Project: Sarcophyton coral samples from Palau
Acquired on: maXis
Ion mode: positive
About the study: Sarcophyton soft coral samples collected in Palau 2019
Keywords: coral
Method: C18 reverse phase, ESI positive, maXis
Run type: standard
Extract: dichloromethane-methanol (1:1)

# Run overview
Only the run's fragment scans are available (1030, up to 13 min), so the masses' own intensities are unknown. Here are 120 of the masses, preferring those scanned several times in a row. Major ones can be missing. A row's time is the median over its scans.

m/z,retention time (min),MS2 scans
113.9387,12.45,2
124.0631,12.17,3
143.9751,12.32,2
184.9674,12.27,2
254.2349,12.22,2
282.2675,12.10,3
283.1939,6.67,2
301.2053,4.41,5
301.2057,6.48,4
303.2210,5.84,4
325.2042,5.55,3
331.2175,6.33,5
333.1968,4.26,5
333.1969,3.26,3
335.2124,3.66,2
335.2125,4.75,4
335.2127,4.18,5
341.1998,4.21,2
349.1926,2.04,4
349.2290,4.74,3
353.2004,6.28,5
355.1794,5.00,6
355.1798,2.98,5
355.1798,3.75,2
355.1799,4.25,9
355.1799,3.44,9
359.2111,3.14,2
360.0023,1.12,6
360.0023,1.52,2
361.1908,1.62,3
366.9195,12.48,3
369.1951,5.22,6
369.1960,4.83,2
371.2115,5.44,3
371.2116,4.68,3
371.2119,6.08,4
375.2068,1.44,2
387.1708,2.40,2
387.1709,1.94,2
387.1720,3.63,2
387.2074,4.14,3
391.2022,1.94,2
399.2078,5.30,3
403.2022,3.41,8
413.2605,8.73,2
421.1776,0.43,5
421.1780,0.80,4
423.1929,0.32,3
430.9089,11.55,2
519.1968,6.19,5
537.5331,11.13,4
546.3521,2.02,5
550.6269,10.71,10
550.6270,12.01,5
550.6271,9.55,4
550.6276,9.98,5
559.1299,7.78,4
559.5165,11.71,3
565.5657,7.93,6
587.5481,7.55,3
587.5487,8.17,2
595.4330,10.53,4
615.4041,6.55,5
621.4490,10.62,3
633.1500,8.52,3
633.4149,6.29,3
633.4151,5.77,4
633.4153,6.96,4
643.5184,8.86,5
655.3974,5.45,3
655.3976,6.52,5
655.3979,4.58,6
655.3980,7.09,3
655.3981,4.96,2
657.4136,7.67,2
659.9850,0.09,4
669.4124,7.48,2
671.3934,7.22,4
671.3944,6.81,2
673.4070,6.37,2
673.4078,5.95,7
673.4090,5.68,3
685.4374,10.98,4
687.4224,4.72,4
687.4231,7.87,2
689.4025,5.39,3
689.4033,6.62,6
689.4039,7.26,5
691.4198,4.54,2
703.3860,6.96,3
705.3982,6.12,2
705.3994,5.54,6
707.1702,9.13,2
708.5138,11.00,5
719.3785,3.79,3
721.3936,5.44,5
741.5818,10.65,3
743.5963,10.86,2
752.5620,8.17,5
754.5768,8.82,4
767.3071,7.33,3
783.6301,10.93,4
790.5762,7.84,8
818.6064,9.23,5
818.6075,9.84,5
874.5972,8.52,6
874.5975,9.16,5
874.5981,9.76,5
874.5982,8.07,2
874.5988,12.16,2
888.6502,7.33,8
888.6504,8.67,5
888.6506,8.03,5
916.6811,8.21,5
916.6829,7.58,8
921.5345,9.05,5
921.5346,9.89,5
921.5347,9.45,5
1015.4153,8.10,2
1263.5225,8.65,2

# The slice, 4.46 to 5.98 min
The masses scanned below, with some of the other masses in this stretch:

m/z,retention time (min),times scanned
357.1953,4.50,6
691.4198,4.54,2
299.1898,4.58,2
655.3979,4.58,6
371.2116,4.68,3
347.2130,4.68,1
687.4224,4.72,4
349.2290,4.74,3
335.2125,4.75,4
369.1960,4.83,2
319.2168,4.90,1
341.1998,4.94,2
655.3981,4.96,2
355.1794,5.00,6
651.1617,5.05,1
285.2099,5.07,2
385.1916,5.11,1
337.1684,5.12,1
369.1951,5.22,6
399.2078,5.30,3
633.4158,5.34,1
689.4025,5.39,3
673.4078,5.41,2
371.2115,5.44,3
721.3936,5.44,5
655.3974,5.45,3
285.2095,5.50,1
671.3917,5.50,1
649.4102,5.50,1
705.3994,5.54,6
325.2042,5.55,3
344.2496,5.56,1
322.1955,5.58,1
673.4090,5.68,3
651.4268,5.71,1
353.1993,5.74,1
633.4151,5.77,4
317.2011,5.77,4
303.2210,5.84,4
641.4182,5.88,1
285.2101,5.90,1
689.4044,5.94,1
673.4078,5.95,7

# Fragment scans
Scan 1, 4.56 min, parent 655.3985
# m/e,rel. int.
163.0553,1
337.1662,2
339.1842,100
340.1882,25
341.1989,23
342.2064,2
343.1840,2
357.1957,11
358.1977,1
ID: Composition C40H56NaO6+; not identified further. Much of the strong signal is not assigned to this ion.

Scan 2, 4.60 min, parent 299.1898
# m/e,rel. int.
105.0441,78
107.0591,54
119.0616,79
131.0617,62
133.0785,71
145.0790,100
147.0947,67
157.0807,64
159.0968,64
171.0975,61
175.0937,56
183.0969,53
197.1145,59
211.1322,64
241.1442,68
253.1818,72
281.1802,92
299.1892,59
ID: Unassigned.

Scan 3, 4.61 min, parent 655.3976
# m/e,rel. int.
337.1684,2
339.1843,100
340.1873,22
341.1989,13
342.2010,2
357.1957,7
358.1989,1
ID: Composition C40H56NaO6+; not identified further. Much of the strong signal is not assigned to this ion.

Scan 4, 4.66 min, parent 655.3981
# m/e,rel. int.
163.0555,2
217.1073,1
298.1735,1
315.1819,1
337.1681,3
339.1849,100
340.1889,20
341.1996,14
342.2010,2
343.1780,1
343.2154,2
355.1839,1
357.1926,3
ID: Composition C40H56NaO6+; not identified further. Much of the strong signal is not assigned to this ion.

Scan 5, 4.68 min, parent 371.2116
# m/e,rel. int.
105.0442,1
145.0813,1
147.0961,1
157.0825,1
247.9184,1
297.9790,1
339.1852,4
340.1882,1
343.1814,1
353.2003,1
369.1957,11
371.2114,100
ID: Ranked ion formulas (unconfirmed): C25H27N2O+, score 0.71; C17H31N4O3S+, score 0.13. The first would be C25H26N2O as [M+H]+. If C25H27N2O+: fragments: 353.2003 C25H25N2+, 343.1814 C23H23N2O+, 339.1852 C24H23N2+, 105.0442 C6H5N2+. Mass differences fit CH4O to 339.1852.

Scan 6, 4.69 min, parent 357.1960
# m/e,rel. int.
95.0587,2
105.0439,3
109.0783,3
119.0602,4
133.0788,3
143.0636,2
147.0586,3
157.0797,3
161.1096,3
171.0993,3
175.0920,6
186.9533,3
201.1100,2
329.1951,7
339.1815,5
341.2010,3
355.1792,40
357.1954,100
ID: Ranked ion formulas (unconfirmed): C16H29N4O3S+, score 0.09. Small ions: 119.0602 C7H7N2+.

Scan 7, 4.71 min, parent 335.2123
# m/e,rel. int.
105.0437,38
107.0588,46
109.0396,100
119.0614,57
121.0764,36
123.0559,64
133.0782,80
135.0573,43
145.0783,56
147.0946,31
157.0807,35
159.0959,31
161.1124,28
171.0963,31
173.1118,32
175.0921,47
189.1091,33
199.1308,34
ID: Small ions: 123.0559 C6H7N2O+, 121.0764 C7H9N2+, 109.0396 C5H5N2O+.

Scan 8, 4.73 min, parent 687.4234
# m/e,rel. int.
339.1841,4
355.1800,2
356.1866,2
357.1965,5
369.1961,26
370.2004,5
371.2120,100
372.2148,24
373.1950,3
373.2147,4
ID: Ranked ion formulas (unconfirmed): C38H59N2O9+, score 0.21.

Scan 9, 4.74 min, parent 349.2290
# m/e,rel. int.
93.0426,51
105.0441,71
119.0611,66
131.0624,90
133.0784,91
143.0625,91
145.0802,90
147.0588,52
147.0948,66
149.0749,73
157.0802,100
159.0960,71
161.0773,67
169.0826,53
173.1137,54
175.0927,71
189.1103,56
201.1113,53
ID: Unknown.

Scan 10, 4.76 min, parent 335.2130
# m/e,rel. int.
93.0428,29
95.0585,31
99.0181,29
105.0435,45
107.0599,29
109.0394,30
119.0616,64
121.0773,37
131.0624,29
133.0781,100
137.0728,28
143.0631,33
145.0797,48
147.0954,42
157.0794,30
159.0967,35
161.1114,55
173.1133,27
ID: Small ions: 109.0394 C5H5N2O+, 107.0599 C6H7N2+.

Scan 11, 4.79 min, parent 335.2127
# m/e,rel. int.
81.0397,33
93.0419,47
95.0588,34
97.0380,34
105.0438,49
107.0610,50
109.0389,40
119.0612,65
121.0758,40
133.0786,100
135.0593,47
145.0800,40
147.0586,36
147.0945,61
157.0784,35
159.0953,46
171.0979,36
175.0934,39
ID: Small ions: 121.0758 C7H9N2+, 107.0610 C6H7N2+.

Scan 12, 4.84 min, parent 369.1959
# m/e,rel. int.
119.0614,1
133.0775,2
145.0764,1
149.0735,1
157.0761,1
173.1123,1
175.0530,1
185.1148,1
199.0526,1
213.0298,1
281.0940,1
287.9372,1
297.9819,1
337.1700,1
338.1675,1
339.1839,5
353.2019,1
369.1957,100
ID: Mass differences fit CH2O to 339.1839, CH4O to 337.1700. Small ions: 157.0761 C10H9N2+, 145.0764 C9H9N2+.

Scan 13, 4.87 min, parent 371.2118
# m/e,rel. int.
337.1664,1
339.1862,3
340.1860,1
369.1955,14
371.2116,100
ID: Best ion formula, uncertain: C25H27N2O+.

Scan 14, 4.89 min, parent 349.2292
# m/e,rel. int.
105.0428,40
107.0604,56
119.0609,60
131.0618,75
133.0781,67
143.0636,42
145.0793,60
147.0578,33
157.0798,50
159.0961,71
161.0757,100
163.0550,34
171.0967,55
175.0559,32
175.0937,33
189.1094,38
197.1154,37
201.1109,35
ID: Small ions: 119.0609 C7H7N2+, 107.0604 C6H7N2+.

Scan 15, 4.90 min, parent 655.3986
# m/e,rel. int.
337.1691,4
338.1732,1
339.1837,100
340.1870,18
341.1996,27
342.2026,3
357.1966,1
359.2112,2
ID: Composition C40H56NaO6+; not identified further. Much of the strong signal is not assigned to this ion.

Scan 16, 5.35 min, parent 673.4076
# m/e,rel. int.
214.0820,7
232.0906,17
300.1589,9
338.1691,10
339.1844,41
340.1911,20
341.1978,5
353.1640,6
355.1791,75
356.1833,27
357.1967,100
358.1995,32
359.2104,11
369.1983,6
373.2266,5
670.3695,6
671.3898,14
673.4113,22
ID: Best ion formula, uncertain: C40H58NaO7+. This ion alone may not settle the call. Much of the strong signal is not assigned to this ion.

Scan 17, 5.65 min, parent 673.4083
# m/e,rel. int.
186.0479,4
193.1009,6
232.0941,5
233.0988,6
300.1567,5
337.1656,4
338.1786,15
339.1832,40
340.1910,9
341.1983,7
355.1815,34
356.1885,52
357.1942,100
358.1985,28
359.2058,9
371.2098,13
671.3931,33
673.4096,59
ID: Best ion formula, uncertain: C40H58NaO7+. This ion alone may not settle the call.

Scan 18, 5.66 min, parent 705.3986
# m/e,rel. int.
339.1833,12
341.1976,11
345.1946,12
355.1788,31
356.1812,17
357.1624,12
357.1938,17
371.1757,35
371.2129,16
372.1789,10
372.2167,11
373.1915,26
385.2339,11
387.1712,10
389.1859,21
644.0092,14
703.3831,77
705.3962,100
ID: Unassigned.

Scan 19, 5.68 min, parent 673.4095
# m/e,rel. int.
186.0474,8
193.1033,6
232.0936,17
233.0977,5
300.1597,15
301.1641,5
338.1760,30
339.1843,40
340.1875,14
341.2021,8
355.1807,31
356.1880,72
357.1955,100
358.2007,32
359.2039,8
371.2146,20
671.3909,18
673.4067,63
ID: Best ion formula, uncertain: C40H58NaO7+. This ion alone may not settle the call. Much of the strong signal is not assigned to this ion.

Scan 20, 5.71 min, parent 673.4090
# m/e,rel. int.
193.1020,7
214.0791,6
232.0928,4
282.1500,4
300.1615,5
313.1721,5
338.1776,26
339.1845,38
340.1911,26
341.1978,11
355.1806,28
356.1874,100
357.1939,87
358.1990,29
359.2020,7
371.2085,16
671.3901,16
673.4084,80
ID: Best ion formula, uncertain: C40H58NaO7+. This ion alone may not settle the call.

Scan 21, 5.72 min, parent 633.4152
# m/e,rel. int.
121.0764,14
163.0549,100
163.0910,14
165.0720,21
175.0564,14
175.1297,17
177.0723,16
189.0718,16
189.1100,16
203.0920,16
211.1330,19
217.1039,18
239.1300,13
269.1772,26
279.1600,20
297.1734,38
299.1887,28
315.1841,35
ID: Best ion formula, uncertain: C40H57O6+. This ion alone may not settle the call. Much of the strong signal is not assigned to this ion.

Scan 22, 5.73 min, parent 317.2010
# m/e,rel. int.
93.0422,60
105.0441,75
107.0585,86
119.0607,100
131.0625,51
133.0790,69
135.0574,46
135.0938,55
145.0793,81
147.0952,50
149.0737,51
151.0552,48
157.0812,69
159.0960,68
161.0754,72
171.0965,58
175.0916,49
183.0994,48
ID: Small ions: 119.0607 C7H7N2+, 105.0441 C6H5N2+.

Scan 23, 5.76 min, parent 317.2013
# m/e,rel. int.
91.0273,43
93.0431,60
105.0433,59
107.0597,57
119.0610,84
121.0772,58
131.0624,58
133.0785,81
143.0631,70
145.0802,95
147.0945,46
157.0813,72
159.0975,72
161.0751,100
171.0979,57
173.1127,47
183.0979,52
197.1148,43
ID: Small ions: 119.0610 C7H7N2+.

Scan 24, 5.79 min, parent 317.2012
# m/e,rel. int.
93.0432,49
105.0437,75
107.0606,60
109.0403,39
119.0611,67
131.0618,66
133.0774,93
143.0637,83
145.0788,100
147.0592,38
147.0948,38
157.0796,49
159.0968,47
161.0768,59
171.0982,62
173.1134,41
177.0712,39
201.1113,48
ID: Small ions: 107.0606 C6H7N2+.

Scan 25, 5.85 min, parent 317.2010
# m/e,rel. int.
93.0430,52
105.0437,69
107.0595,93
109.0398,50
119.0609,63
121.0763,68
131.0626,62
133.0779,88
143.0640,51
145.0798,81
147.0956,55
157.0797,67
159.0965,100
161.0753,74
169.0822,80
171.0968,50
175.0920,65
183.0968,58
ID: Small ions: 121.0763 C7H9N2+, 119.0609 C7H7N2+, 109.0398 C5H5N2O+.

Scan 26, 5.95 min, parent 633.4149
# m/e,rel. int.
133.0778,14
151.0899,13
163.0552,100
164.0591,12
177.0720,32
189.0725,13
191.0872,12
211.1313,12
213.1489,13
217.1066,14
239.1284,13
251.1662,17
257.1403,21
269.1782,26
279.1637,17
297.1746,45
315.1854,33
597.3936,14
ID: Best ion formula, uncertain: C40H57O6+. This ion alone may not settle the call.

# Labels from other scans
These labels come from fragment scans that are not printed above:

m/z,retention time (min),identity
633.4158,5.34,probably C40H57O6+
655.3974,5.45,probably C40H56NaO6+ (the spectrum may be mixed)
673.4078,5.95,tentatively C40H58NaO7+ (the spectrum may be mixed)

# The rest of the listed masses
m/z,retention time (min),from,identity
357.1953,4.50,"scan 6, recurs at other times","unlabelled (perhaps background, or a peak's tail)"
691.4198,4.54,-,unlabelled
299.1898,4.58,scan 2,unlabelled
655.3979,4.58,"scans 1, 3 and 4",probably C40H56NaO6+ (the spectrum may be mixed)
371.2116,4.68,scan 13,tentatively C25H27N2O+
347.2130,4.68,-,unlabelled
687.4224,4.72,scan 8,unlabelled
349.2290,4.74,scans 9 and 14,unlabelled
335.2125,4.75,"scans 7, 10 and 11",unlabelled
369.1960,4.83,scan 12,unlabelled
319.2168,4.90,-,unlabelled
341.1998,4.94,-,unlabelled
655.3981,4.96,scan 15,probably C40H56NaO6+ (the spectrum may be mixed)
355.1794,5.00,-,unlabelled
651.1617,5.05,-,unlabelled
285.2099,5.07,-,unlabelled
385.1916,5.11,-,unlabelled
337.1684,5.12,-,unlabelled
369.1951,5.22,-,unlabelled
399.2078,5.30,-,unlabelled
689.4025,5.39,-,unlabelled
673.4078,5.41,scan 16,tentatively C40H58NaO7+ (the spectrum may be mixed)
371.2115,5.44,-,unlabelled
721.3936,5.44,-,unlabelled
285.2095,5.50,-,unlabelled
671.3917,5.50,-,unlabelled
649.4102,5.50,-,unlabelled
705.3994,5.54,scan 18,unlabelled
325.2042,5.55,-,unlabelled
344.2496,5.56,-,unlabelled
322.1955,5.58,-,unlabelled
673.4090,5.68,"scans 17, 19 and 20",tentatively C40H58NaO7+
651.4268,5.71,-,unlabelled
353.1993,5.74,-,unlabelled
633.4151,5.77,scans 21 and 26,tentatively C40H57O6+ (the spectrum may be mixed)
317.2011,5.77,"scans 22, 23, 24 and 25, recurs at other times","unlabelled (perhaps background, or a peak's tail)"
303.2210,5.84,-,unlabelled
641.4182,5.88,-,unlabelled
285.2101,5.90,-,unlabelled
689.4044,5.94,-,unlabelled